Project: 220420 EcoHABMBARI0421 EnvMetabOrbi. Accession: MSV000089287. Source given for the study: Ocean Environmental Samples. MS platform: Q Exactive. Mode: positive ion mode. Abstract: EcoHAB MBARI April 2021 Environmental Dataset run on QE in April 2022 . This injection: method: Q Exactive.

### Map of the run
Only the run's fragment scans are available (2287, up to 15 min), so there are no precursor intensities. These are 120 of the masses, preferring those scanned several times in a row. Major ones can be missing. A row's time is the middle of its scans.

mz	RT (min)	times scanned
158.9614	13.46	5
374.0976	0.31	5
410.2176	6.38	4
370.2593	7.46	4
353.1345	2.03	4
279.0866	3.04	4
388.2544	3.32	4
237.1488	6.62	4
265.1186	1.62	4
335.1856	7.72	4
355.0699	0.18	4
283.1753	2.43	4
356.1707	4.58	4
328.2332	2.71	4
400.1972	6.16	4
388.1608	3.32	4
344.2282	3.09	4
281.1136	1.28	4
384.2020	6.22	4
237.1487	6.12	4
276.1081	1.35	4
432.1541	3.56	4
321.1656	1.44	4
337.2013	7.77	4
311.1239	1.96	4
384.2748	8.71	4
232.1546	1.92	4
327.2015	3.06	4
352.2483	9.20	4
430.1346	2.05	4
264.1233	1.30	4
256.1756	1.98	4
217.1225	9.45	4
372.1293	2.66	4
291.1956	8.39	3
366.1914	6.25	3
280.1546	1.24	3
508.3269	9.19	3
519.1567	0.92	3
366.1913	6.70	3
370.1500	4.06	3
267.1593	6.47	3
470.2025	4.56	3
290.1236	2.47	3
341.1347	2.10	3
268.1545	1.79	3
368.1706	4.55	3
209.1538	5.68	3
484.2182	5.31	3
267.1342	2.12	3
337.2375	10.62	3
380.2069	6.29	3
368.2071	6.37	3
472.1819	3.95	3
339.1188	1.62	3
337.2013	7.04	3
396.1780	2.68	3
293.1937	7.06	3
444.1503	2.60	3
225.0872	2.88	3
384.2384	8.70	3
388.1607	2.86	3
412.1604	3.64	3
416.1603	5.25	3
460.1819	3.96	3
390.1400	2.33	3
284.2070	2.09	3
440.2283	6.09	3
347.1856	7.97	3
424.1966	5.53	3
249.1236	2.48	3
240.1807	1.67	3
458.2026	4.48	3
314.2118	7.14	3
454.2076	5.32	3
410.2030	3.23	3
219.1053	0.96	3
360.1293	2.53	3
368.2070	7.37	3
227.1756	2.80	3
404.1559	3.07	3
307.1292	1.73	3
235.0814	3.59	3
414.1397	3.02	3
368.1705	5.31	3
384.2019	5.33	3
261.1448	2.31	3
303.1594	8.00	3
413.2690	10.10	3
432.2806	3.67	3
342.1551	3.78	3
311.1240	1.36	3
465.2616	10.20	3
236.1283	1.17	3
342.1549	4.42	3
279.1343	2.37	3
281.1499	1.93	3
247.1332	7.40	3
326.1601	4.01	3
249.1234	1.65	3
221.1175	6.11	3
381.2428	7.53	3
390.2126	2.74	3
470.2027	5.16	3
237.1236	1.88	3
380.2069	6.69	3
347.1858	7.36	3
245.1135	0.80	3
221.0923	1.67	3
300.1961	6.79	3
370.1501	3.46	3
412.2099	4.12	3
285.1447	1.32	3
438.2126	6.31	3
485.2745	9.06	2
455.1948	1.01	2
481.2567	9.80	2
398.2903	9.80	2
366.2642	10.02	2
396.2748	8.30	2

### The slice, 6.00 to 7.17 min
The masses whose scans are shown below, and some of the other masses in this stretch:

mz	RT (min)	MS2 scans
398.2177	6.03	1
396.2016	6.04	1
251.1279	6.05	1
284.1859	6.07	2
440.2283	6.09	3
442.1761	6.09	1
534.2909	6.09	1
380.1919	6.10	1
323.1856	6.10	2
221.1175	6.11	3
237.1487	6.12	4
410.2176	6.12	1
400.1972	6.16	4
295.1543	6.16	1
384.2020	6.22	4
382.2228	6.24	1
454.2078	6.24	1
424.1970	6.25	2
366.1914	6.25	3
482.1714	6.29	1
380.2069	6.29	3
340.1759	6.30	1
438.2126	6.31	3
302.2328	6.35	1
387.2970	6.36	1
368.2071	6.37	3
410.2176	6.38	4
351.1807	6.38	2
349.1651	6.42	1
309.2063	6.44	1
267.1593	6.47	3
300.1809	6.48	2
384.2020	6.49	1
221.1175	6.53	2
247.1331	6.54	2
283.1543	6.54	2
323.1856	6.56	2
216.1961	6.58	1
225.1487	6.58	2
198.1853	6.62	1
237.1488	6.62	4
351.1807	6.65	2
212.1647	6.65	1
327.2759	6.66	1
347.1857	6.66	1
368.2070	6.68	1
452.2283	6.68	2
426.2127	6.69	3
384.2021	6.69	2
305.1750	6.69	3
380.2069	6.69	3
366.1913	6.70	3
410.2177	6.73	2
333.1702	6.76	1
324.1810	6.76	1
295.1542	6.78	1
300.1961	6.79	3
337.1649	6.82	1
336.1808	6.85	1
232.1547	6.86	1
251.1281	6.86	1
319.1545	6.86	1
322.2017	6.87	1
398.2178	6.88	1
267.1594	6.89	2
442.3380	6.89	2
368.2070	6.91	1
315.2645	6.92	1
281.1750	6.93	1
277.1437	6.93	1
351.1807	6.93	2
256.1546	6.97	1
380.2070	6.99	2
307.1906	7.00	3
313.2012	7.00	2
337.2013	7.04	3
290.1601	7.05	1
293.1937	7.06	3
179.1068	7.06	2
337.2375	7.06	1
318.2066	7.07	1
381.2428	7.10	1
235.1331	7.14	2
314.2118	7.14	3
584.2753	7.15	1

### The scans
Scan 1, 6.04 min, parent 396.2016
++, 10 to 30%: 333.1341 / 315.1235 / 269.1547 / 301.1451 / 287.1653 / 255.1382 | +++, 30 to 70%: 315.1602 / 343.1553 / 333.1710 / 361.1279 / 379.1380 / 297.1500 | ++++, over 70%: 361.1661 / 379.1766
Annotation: C20H30NO7+; most likely C20H26O7 as [M+NH4]+. No structure assigned. Confidence 0.98.
Annotated peaks:
379.1766 = C20H27O7+ (loss of NH3)
343.1553 = C20H23O5+ (loss of 2 H2O + NH3)
333.1710 = C19H25O5+ (loss of CH5NO2)
333.1341 = C18H21O6+
315.1602 = C19H23O4+
315.1235 = C18H19O5+
287.1653 = C18H23O3+
269.1547 = C18H21O2+
255.1382 = C17H19O2+

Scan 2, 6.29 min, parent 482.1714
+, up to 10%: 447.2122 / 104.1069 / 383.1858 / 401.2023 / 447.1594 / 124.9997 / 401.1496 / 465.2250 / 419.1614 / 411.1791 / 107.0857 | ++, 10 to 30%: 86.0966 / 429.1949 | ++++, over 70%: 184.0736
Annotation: By mass alone: 107.0857 C8H11+, 104.1069 C5H14NO+, 86.0966 C5H12N+.

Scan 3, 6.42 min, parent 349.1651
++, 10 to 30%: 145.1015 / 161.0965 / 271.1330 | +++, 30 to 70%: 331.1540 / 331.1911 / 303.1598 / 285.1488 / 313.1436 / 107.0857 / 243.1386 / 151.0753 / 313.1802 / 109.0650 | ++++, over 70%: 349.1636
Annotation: C19H25O6+; most likely C19H24O6 as [M+H]+. No structure assigned. Confidence 0.85.
Annotated peaks:
349.1636 = precursor
331.1540 = C19H23O5+ (loss of H2O)
313.1436 = C19H21O4+ (loss of 2 H2O)
303.1598 = C18H23O4+ (loss of CH2O2)
285.1488 = C18H21O3+ (loss of CH2O2 + H2O)
271.1330 = C17H19O3+ (loss of C2H6O3)
243.1386 = C16H19O2+
161.0965 = C11H13O+
151.0753 = C9H11O2+
145.1015 = C11H13+
109.0650 = C7H9O+
107.0857 = C8H11+

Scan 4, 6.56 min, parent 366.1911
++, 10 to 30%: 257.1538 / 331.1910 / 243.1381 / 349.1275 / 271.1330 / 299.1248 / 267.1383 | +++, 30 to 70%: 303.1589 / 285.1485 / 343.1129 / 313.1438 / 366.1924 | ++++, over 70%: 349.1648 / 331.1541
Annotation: C19H28NO6+; most likely C19H24O6 as [M+NH4]+. No structure assigned. Confidence 0.96.
Annotated peaks:
366.1924 = precursor
349.1648 = C19H25O6+ (loss of NH3)
331.1541 = C19H23O5+ (loss of H2O + NH3)
313.1438 = C19H21O4+ (loss of 2 H2O + NH3)
303.1589 = C18H23O4+ (loss of CH5NO2)
285.1485 = C18H21O3+
271.1330 = C17H19O3+
267.1383 = C18H19O2+
257.1538 = C17H21O2+
243.1381 = C16H19O2+

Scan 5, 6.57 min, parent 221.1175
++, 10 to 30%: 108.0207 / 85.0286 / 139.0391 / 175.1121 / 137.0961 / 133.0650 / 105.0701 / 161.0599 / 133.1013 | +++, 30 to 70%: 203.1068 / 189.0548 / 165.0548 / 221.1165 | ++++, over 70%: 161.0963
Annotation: The ion is C13H17O3+. Confidence 1.00.
Annotated peaks:
221.1165 = precursor
203.1068 = C13H15O2+ (loss of H2O)
175.1121 = C12H15O+ (loss of CH2O2)
165.0548 = C9H9O3+ (loss of C4H8)
161.0963 = C11H13O+ (loss of C2H4O2)
161.0599 = C10H9O2+ (loss of C3H8O)
139.0391 = C7H7O3+ (loss of C6H10)
137.0961 = C9H13O+ (loss of C4H4O2)
133.0650 = C9H9O+ (loss of C4H8O2)
108.0207 = C6H4O2+•
105.0701 = C8H9+
85.0286 = C4H5O2+

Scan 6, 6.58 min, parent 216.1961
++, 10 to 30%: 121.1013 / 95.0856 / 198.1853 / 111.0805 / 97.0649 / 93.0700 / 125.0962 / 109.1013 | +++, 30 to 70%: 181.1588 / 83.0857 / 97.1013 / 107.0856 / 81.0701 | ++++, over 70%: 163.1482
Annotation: The ion is C12H26NO2+. Confidence 1.00.
Annotated peaks:
198.1853 = C12H24NO+ (loss of H2O)
181.1588 = C12H21O+ (loss of H2O + NH3)
163.1482 = C12H19+ (loss of 2 H2O + NH3)
121.1013 = C9H13+
111.0805 = C7H11O+
109.1013 = C8H13+
107.0856 = C8H11+
97.1013 = C7H13+
97.0649 = C6H9O+
95.0856 = C7H11+
93.0700 = C7H9+
83.0857 = C6H11+
81.0701 = C6H9+

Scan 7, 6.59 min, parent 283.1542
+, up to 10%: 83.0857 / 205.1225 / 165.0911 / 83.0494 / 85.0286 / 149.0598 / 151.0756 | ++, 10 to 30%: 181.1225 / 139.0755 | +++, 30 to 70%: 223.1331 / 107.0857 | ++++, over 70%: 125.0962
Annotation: The ion is C15H23O5+. Confidence 1.00.
Annotated peaks:
223.1331 = C13H19O3+ (loss of C2H4O2)
205.1225 = C13H17O2+ (loss of C2H6O3)
181.1225 = C11H17O2+
165.0911 = C10H13O2+
139.0755 = C8H11O2+
125.0962 = C8H13O+
107.0857 = C8H11+
83.0857 = C6H11+

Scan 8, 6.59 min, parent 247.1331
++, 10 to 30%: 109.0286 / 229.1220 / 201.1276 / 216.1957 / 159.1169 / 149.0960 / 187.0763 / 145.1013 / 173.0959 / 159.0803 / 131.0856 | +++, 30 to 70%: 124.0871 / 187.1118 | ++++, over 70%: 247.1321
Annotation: The ion is C15H19O3+. Confidence 1.00.
Annotated peaks:
247.1321 = precursor
229.1220 = C15H17O2+ (loss of H2O)
201.1276 = C14H17O+ (loss of CH2O2)
187.1118 = C13H15O+ (loss of C2H4O2)
187.0763 = C12H11O2+ (loss of C3H8O)
173.0959 = C12H13O+ (loss of C3H6O2)
159.1169 = C12H15+ (loss of C3H4O3)
159.0803 = C11H11O+ (loss of C4H8O2)
149.0960 = C10H13O+ (loss of C5H6O2)
145.1013 = C11H13+
131.0856 = C10H11+
109.0286 = C6H5O2+
Ranked candidates:
0.12 artemisinin, CC1CCC2C(C)C(=O)OC3OC4(C)CCC1C32OO4 as [M+H-2H2O]+
0.04 Zederone, CC1=CCCC2(C)OC2C(=O)c2c(C)coc2C1 as [M+H]+
0.84 other

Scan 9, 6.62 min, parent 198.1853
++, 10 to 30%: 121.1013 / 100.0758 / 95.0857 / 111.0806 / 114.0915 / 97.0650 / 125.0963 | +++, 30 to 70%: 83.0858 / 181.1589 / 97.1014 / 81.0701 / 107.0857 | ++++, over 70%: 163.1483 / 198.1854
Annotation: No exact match. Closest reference: 3-hydroxylauric acid, CCCCCCCCCC(O)CC(=O)O ([M+H-H2O]+ 199.1693), shifted by -0.9840 (+HN -O). Ion formula C12H24NO+. Most simply O replaced by NH (such as acid to amide), position undetermined.
Annotated peaks:
198.1854 = precursor
181.1589 = C12H21O+ (loss of NH3)
163.1483 = C12H19+ (loss of H2O + NH3)
125.0963 = C8H13O+ (loss of C4H11N)
121.1013 = C9H13+
114.0915 = C6H12NO+ (loss of C6H12)
111.0806 = C7H11O+ (loss of C5H13N)
107.0857 = C8H11+
100.0758 = C5H10NO+ (loss of C7H14)
97.1014 = C7H13+
97.0650 = C6H9O+
95.0857 = C7H11+
83.0858 = C6H11+
81.0701 = C6H9+

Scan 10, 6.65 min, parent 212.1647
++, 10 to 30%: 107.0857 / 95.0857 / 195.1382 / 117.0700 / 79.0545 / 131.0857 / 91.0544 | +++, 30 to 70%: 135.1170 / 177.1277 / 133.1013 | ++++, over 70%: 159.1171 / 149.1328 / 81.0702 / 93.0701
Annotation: The ion is C12H22NO2+. Confidence 1.00.
Annotated peaks:
195.1382 = C12H19O2+ (loss of NH3)
177.1277 = C12H17O+ (loss of H2O + NH3)
159.1171 = C12H15+ (loss of 2 H2O + NH3)
149.1328 = C11H17+ (loss of CH5NO2)
135.1170 = C10H15+ (loss of C2H7NO2)
131.0857 = C10H11+
117.0700 = C9H9+
107.0857 = C8H11+
95.0857 = C7H11+
93.0701 = C7H9+
91.0544 = C7H7+
81.0702 = C6H9+
79.0545 = C6H7+

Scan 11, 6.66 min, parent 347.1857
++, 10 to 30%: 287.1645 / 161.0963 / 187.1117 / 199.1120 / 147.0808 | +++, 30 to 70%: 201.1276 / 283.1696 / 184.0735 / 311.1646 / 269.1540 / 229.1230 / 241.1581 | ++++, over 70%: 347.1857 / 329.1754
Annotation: Level 4: C20H27O5+.
Annotated peaks:
347.1857 = precursor
329.1754 = C20H25O4+ (loss of H2O)
311.1646 = C20H23O3+ (loss of 2 H2O)
287.1645 = C18H23O3+ (loss of C2H4O2)
283.1696 = C19H23O2+ (loss of CH2O2 + H2O)
269.1540 = C18H21O2+ (loss of C2H6O3)
241.1581 = C17H21O+
229.1230 = C15H17O2+
201.1276 = C14H17O+
199.1120 = C14H15O+
187.1117 = C13H15O+
161.0963 = C11H13O+
147.0808 = C10H11O+

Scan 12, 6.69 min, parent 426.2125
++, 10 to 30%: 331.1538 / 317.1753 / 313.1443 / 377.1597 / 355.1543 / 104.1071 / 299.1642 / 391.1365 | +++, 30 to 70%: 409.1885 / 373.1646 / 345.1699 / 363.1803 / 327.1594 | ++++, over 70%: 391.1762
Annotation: The ion is C21H32NO8+. Confidence 1.00.
Annotated peaks:
391.1762 = C21H27O7+ (loss of H2O + NH3)
377.1597 = C20H25O7+
373.1646 = C21H25O6+ (loss of 2 H2O + NH3)
363.1803 = C20H27O6+ (loss of CH5NO2)
355.1543 = C21H23O5+
345.1699 = C20H25O5+
331.1538 = C19H23O5+
327.1594 = C20H23O4+
317.1753 = C19H25O4+
313.1443 = C19H21O4+
299.1642 = C19H23O3+

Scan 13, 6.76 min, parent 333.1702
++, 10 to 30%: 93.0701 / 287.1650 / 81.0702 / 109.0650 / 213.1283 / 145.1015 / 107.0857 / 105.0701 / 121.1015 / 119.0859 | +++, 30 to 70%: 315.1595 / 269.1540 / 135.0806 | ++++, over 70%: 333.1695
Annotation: The ion is C19H25O5+. Confidence 1.00.
Annotated peaks:
333.1695 = precursor
315.1595 = C19H23O4+ (loss of H2O)
287.1650 = C18H23O3+ (loss of CH2O2)
269.1540 = C18H21O2+ (loss of CH2O2 + H2O)
213.1283 = C15H17O+
145.1015 = C11H13+
135.0806 = C9H11O+
121.1015 = C9H13+
119.0859 = C9H11+
109.0650 = C7H9O+
107.0857 = C8H11+
105.0701 = C8H9+
93.0701 = C7H9+
81.0702 = C6H9+

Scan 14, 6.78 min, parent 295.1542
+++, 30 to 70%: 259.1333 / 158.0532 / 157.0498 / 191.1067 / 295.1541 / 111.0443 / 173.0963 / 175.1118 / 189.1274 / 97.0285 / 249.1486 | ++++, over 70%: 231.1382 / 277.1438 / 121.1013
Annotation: C16H23O5+; most likely C16H22O5 as [M+H]+. No structure assigned. Confidence 0.94.
Annotated peaks:
295.1541 = precursor
277.1438 = C16H21O4+ (loss of H2O)
259.1333 = C16H19O3+ (loss of 2 H2O)
249.1486 = C15H21O3+ (loss of CH2O2)
231.1382 = C15H19O2+ (loss of CH2O2 + H2O)
191.1067 = C12H15O2+
189.1274 = C13H17O+
175.1118 = C12H15O+
173.0963 = C12H13O+
157.0498 = C7H9O4+
121.1013 = C9H13+
111.0443 = C6H7O2+
97.0285 = C5H5O2+

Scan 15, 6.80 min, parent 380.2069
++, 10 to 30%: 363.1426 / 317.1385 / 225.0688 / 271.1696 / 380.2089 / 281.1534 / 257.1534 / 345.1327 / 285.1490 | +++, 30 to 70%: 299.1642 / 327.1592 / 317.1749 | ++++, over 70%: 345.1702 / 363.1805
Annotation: C20H30NO6+; most likely C20H26O6 as [M+NH4]+. No structure assigned. Confidence 0.97.
Annotated peaks:
380.2089 = precursor
363.1805 = C20H27O6+ (loss of NH3)
345.1702 = C20H25O5+ (loss of H2O + NH3)
327.1592 = C20H23O4+ (loss of 2 H2O + NH3)
317.1749 = C19H25O4+ (loss of CH5NO2)
317.1385 = C18H21O5+
299.1642 = C19H23O3+
285.1490 = C18H21O3+
281.1534 = C19H21O2+
271.1696 = C18H23O2+
257.1534 = C17H21O2+

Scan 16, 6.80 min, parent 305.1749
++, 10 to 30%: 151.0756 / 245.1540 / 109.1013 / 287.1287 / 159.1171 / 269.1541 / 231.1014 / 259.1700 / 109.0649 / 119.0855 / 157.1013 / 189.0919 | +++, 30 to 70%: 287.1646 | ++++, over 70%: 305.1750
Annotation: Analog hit: parthenolide | C=C1C(=O)OC2C1CCC(C)=CCCC1(C)OC21 | [M+H]+ | delta +56.0262 | +C3H4O. So [M+H]+ of C18H24O4. Treat the relationship as a lead only.
Annotated peaks:
305.1750 = precursor
287.1646 = C18H23O3+ (loss of H2O)
269.1541 = C18H21O2+ (loss of 2 H2O)
259.1700 = C17H23O2+ (loss of CH2O2)
245.1540 = C16H21O2+ (loss of C2H4O2)
231.1014 = C14H15O3+ (loss of C4H10O)
189.0919 = C12H13O2+
159.1171 = C12H15+
157.1013 = C12H13+
151.0756 = C9H11O2+
119.0855 = C9H11+
109.1013 = C8H13+
109.0649 = C7H9O+

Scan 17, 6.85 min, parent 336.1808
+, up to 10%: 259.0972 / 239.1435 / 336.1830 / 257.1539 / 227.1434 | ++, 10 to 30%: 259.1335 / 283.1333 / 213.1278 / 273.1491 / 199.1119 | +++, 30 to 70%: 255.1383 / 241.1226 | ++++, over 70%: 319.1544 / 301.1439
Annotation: C18H26NO5+; most likely C18H22O5 as [M+NH4]+. No structure assigned. Confidence 0.99.
Annotated peaks:
336.1830 = precursor
319.1544 = C18H23O5+ (loss of NH3)
301.1439 = C18H21O4+ (loss of H2O + NH3)
283.1333 = C18H19O3+ (loss of 2 H2O + NH3)
273.1491 = C17H21O3+ (loss of CH5NO2)
259.1335 = C16H19O3+ (loss of C2H7NO2)
259.0972 = C15H15O4+
257.1539 = C17H21O2+ (loss of CH5NO3)
255.1383 = C17H19O2+
241.1226 = C16H17O2+
239.1435 = C17H19O+
227.1434 = C16H19O+
213.1278 = C15H17O+
199.1119 = C14H15O+

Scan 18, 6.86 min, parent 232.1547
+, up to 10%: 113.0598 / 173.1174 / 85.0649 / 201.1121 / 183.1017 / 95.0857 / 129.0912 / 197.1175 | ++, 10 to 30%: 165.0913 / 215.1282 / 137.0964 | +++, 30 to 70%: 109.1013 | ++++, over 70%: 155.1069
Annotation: The ion is C11H22NO4+. Confidence 1.00.
Annotated peaks:
215.1282 = C11H19O4+ (loss of NH3)
201.1121 = C10H17O4+ (loss of CH5N)
183.1017 = C10H15O3+
173.1174 = C9H17O3+ (loss of C2H5NO)
165.0913 = C10H13O2+
155.1069 = C9H15O2+ (loss of C2H7NO2)
137.0964 = C9H13O+
113.0598 = C6H9O2+
109.1013 = C8H13+
85.0649 = C5H9O+

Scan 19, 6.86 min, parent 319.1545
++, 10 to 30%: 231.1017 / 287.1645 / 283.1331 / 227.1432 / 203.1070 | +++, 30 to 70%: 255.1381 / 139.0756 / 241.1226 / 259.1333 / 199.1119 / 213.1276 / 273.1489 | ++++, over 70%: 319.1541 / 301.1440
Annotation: Appears at about the same time as scan 17, and together they fit one molecule, C18H22O5, as [M+NH4]+ there and [M+H]+ here. That would make the ion C18H23O5+.
Annotated peaks:
319.1541 = precursor
301.1440 = C18H21O4+ (loss of H2O)
283.1331 = C18H19O3+ (loss of 2 H2O)
273.1489 = C17H21O3+ (loss of CH2O2)
259.1333 = C16H19O3+ (loss of C2H4O2)
255.1381 = C17H19O2+ (loss of CH2O2 + H2O)
241.1226 = C16H17O2+ (loss of C2H6O3)
231.1017 = C14H15O3+ (loss of C4H8O2)
227.1432 = C16H19O+ (loss of C2H4O4)
213.1276 = C15H17O+
203.1070 = C13H15O2+
199.1119 = C14H15O+
139.0756 = C8H11O2+

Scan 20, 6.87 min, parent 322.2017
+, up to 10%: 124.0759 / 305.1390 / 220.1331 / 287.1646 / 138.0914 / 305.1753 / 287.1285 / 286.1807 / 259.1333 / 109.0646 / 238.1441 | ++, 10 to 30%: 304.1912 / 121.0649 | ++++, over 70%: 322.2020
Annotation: The ion is C18H28NO4+. Confidence 1.00.
Annotated peaks:
322.2020 = precursor
305.1753 = C18H25O4+ (loss of NH3)
304.1912 = C18H26NO3+ (loss of H2O)
287.1646 = C18H23O3+ (loss of H2O + NH3)
286.1807 = C18H24NO2+ (loss of 2 H2O)
259.1333 = C16H19O3+
238.1441 = C13H20NO3+ (loss of C5H8O)
220.1331 = C13H18NO2+
138.0914 = C8H12NO+
124.0759 = C7H10NO+
121.0649 = C8H9O+
109.0646 = C7H9O+

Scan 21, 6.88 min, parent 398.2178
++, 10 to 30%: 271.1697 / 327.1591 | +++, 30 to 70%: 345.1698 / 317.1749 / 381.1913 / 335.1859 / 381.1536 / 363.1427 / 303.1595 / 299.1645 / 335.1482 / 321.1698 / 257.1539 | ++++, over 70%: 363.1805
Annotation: C20H32NO7+; most likely C20H28O7 as [M+NH4]+. No structure assigned. Confidence 0.97.
Annotated peaks:
381.1913 = C20H29O7+ (loss of NH3)
363.1805 = C20H27O6+ (loss of H2O + NH3)
345.1698 = C20H25O5+ (loss of 2 H2O + NH3)
335.1859 = C19H27O5+ (loss of CH5NO2)
327.1591 = C20H23O4+
321.1698 = C18H25O5+ (loss of C2H7NO2)
317.1749 = C19H25O4+
303.1595 = C18H23O4+
299.1645 = C19H23O3+
271.1697 = C18H23O2+
257.1539 = C17H21O2+

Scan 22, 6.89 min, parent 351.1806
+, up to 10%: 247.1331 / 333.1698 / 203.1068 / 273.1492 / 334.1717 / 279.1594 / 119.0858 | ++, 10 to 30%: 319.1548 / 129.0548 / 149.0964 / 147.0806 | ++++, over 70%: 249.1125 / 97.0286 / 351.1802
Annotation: The ion is C19H27O6+. Confidence 1.00.
Annotated peaks:
351.1802 = precursor
333.1698 = C19H25O5+ (loss of H2O)
319.1548 = C18H23O5+ (loss of CH4O)
279.1594 = C16H23O4+ (loss of C3H4O2)
273.1492 = C17H21O3+ (loss of C2H6O3)
249.1125 = C14H17O4+
247.1331 = C15H19O3+
203.1068 = C13H15O2+
149.0964 = C10H13O+
147.0806 = C10H11O+
129.0548 = C6H9O3+
119.0858 = C9H11+
97.0286 = C5H5O2+

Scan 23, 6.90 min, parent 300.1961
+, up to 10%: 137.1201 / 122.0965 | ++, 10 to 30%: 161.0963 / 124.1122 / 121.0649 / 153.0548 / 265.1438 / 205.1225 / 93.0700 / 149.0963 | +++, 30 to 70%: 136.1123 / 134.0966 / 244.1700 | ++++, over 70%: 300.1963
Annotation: The ion is C19H26NO2+. Confidence 0.93.
Annotated peaks:
300.1963 = precursor
244.1700 = C16H22NO+ (loss of C3H4O)
205.1225 = C13H17O2+ (loss of C6H9N)
161.0963 = C11H13O+
149.0963 = C10H13O+
136.1123 = C9H14N+
134.0966 = C9H12N+
124.1122 = C8H14N+
122.0965 = C8H12N+
121.0649 = C8H9O+
93.0700 = C7H9+

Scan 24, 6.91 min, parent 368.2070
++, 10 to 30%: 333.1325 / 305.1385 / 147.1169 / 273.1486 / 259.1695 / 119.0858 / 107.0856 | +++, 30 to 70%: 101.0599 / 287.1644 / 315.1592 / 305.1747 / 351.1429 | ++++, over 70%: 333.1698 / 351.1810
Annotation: C19H30NO6+; most likely C19H26O6 as [M+NH4]+. No structure assigned. Confidence 0.97.
Annotated peaks:
351.1810 = C19H27O6+ (loss of NH3)
333.1698 = C19H25O5+ (loss of H2O + NH3)
315.1592 = C19H23O4+ (loss of 2 H2O + NH3)
305.1747 = C18H25O4+ (loss of CH5NO2)
305.1385 = C17H21O5+
287.1644 = C18H23O3+
273.1486 = C17H21O3+
259.1695 = C17H23O2+
147.1169 = C11H15+
119.0858 = C9H11+
107.0856 = C8H11+
101.0599 = C5H9O2+

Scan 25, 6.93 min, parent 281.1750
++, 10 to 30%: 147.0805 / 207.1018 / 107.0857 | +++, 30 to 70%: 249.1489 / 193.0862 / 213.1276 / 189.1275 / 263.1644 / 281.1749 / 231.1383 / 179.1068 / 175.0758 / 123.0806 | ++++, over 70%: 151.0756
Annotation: The ion is C16H25O4+. Confidence 1.00.
Annotated peaks:
281.1749 = precursor
263.1644 = C16H23O3+ (loss of H2O)
249.1489 = C15H21O3+ (loss of CH4O)
231.1383 = C15H19O2+
213.1276 = C15H17O+
207.1018 = C12H15O3+ (loss of C4H10O)
193.0862 = C11H13O3+ (loss of C5H12O)
189.1275 = C13H17O+ (loss of C3H8O3)
179.1068 = C11H15O2+
151.0756 = C9H11O2+
147.0805 = C10H11O+
123.0806 = C8H11O+
107.0857 = C8H11+

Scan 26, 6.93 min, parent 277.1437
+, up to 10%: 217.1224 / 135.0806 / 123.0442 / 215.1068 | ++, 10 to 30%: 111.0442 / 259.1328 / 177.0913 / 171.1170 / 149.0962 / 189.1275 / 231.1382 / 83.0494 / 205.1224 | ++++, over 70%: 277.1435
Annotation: The ion is C16H21O4+. Confidence 1.00.
Annotated peaks:
277.1435 = precursor
259.1328 = C16H19O3+ (loss of H2O)
231.1382 = C15H19O2+ (loss of CH2O2)
217.1224 = C14H17O2+ (loss of C2H4O2)
215.1068 = C14H15O2+ (loss of C2H6O2)
205.1224 = C13H17O2+ (loss of C3H4O2)
189.1275 = C13H17O+ (loss of C3H4O3)
177.0913 = C11H13O2+
171.1170 = C13H15+
149.0962 = C10H13O+
135.0806 = C9H11O+
123.0442 = C7H7O2+
111.0442 = C6H7O2+
83.0494 = C5H7O+

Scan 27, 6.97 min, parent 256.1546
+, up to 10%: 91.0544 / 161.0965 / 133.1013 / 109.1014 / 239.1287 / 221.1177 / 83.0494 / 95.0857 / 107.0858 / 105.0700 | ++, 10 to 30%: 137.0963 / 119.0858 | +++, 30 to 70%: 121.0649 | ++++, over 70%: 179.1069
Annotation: The ion is C13H22NO4+. Confidence 1.00.
Annotated peaks:
239.1287 = C13H19O4+ (loss of NH3)
221.1177 = C13H17O3+ (loss of H2O + NH3)
179.1069 = C11H15O2+ (loss of C2H7NO2)
161.0965 = C11H13O+
137.0963 = C9H13O+
121.0649 = C8H9O+
119.0858 = C9H11+
109.1014 = C8H13+
107.0858 = C8H11+
105.0700 = C8H9+
95.0857 = C7H11+
91.0544 = C7H7+
83.0494 = C5H7O+

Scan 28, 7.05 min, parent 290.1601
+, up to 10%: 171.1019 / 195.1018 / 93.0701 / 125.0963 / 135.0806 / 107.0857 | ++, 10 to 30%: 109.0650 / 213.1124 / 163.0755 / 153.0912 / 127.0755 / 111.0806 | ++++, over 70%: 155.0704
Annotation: The ion is C13H24NO6+. Confidence 1.00.
Annotated peaks:
213.1124 = C11H17O4+ (loss of C2H7NO2)
195.1018 = C11H15O3+
171.1019 = C9H15O3+
163.0755 = C10H11O2+
155.0704 = C8H11O3+
153.0912 = C9H13O2+
135.0806 = C9H11O+
127.0755 = C7H11O2+
125.0963 = C8H13O+
111.0806 = C7H11O+
109.0650 = C7H9O+
107.0857 = C8H11+
93.0701 = C7H9+

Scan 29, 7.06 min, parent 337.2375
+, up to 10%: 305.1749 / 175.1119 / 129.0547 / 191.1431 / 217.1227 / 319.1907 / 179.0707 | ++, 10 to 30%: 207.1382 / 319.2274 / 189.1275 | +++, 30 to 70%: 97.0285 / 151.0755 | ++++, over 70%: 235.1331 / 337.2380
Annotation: The ion is C20H33O4+. Confidence 0.98.
Annotated peaks:
337.2380 = precursor
319.2274 = C20H31O3+ (loss of H2O)
235.1331 = C14H19O3+
207.1382 = C13H19O2+
191.1431 = C13H19O+
189.1275 = C13H17O+
175.1119 = C12H15O+
151.0755 = C9H11O2+
129.0547 = C6H9O3+
97.0285 = C5H5O2+

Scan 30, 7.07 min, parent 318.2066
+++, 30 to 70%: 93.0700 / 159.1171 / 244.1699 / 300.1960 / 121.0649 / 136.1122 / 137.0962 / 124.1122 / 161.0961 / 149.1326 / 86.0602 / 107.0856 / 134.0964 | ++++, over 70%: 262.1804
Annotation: The ion is C19H28NO3+. Confidence 0.99.
Annotated peaks:
300.1960 = C19H26NO2+ (loss of H2O)
262.1804 = C16H24NO2+ (loss of C3H4O)
244.1699 = C16H22NO+ (loss of C3H6O2)
161.0961 = C11H13O+
159.1171 = C12H15+
149.1326 = C11H17+
137.0962 = C9H13O+
136.1122 = C9H14N+
134.0964 = C9H12N+
124.1122 = C8H14N+
121.0649 = C8H9O+
107.0856 = C8H11+
93.0700 = C7H9+
86.0602 = C4H8NO+

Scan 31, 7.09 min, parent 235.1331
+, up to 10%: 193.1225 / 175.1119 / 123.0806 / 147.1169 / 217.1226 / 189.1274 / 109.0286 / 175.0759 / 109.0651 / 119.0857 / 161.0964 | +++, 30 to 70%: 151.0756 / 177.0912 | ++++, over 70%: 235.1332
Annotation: The ion is C14H19O3+. Confidence 1.00.
Annotated peaks:
235.1332 = precursor
217.1226 = C14H17O2+ (loss of H2O)
193.1225 = C12H17O2+ (loss of C2H2O)
189.1274 = C13H17O+ (loss of CH2O2)
177.0912 = C11H13O2+ (loss of C3H6O)
175.1119 = C12H15O+ (loss of C2H4O2)
175.0759 = C11H11O2+ (loss of C3H8O)
161.0964 = C11H13O+ (loss of C3H6O2)
151.0756 = C9H11O2+ (loss of C5H8O)
147.1169 = C11H15+ (loss of C3H4O3)
123.0806 = C8H11O+
119.0857 = C9H11+
109.0651 = C7H9O+
109.0286 = C6H5O2+

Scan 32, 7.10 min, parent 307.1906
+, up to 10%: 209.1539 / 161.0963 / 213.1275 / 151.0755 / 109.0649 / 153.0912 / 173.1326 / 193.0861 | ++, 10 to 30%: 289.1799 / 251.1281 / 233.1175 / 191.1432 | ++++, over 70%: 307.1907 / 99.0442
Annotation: The ion is C18H27O4+. Confidence 0.99.
Annotated peaks:
307.1907 = precursor
289.1799 = C18H25O3+ (loss of H2O)
251.1281 = C14H19O4+ (loss of C4H8)
233.1175 = C14H17O3+ (loss of C4H10O)
213.1275 = C15H17O+
209.1539 = C13H21O2+ (loss of C5H6O2)
191.1432 = C13H19O+
161.0963 = C11H13O+
151.0755 = C9H11O2+
109.0649 = C7H9O+
99.0442 = C5H7O2+

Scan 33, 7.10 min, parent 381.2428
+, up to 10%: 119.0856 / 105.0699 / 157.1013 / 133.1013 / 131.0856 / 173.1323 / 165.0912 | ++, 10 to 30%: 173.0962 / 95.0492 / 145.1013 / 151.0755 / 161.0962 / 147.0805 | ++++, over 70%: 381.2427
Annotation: The ion is C25H33O3+. Confidence 0.96.
Annotated peaks:
381.2427 = precursor
173.1323 = C13H17+
173.0962 = C12H13O+
165.0912 = C10H13O2+
161.0962 = C11H13O+
157.1013 = C12H13+
151.0755 = C9H11O2+
147.0805 = C10H11O+
145.1013 = C11H13+
131.0856 = C10H11+
119.0856 = C9H11+
105.0699 = C8H9+
95.0492 = C6H7O+

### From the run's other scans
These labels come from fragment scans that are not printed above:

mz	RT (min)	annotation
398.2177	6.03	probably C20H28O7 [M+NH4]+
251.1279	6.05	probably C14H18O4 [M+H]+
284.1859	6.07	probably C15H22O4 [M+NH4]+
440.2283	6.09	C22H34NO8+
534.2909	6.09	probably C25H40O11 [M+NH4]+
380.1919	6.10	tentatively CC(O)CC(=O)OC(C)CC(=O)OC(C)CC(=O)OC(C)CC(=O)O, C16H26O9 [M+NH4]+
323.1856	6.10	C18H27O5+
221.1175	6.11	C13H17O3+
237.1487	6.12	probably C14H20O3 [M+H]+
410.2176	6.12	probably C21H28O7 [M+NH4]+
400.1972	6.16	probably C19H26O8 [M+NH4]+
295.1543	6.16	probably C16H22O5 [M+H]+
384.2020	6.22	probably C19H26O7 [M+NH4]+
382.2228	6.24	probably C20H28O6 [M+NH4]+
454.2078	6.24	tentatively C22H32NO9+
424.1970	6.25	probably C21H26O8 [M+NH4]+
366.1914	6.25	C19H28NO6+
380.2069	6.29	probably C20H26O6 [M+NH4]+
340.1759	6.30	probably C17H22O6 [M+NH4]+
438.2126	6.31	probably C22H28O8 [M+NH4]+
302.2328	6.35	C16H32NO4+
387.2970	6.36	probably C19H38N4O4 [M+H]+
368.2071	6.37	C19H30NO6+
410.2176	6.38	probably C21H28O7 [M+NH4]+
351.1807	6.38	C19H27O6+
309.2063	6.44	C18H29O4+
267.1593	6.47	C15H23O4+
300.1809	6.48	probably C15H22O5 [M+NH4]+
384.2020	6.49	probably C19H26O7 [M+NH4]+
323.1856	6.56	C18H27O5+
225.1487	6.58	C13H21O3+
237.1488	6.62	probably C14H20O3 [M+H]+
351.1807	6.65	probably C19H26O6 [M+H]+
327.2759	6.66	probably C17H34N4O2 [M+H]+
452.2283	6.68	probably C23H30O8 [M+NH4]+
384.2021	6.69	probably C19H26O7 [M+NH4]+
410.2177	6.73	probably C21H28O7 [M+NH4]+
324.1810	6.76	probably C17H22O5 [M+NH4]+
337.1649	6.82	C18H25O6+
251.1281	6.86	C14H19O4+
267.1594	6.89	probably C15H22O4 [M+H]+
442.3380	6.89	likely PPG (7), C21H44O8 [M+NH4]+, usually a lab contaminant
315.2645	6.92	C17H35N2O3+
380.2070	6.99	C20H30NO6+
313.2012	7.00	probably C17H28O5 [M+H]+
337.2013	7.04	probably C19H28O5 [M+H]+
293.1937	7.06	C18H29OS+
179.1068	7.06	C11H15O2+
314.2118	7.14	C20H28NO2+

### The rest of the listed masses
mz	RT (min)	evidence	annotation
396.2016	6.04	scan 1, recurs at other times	probably C20H26O7 [M+NH4]+ (perhaps background, or a peak's tail)
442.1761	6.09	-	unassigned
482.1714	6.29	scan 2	unassigned
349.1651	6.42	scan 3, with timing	probably [M+H-H2O]+ of the molecule that gives 384.2020 (C19H26O7)
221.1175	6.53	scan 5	C13H17O3+
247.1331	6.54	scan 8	C15H19O3+
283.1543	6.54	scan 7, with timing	probably [M+H]+ of the molecule that gives 300.1809 (C15H22O5)
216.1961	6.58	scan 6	C12H26NO2+
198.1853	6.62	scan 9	C12H24NO+
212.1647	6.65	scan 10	C12H22NO2+
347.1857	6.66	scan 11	C20H27O5+
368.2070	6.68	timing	probably [M+NH4]+ of the molecule that gives 351.1807 (C19H26O6)
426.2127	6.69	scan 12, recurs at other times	C21H32NO8+ (perhaps background, or a peak's tail)
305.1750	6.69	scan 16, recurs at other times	probably C18H24O4 [M+H]+ (perhaps background, or a peak's tail)
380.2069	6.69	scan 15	probably C20H26O6 [M+NH4]+
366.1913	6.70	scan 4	probably C19H24O6 [M+NH4]+
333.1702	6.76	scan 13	C19H25O5+
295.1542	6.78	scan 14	probably C16H22O5 [M+H]+
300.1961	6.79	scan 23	C19H26NO2+
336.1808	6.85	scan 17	probably C18H22O5 [M+NH4]+
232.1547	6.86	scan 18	C11H22NO4+
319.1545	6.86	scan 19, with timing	probably [M+H]+ of the molecule that gives 336.1808 (C18H22O5)
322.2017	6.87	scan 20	C18H28NO4+
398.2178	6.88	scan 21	probably C20H28O7 [M+NH4]+
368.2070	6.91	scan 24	probably C19H26O6 [M+NH4]+
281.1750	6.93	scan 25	C16H25O4+
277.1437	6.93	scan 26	C16H21O4+
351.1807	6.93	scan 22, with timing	probably [M+H]+ of the molecule that gives 368.2070 (C19H26O6)
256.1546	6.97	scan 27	C13H22NO4+
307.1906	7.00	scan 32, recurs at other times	C18H27O4+ (perhaps background, or a peak's tail)
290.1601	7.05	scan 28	C13H24NO6+
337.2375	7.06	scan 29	C20H33O4+
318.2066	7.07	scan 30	C19H28NO3+
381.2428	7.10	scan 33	C25H33O3+
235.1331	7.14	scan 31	C14H19O3+
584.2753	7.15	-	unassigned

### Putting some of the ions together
- At 6.48 min, 2 masses probably come from one molecule, C15H22O5: 300.1809 [M+NH4]+ and 283.1543 [M+H]+.
- At 6.49 min, 2 masses probably come from one molecule, C19H26O7: 384.2020 [M+NH4]+ and 349.1651 [M+H-H2O]+.
- At 6.65 min, 2 masses probably come from one molecule, C19H26O6: 351.1807 [M+H]+ and 368.2070 [M+NH4]+.
- At 6.85 min, 2 masses probably come from one molecule, C18H22O5: 336.1808 [M+NH4]+ and 319.1545 [M+H]+.
- At 6.91 min, 2 masses probably come from one molecule, C19H26O6: 368.2070 [M+NH4]+ and 351.1807 [M+H]+.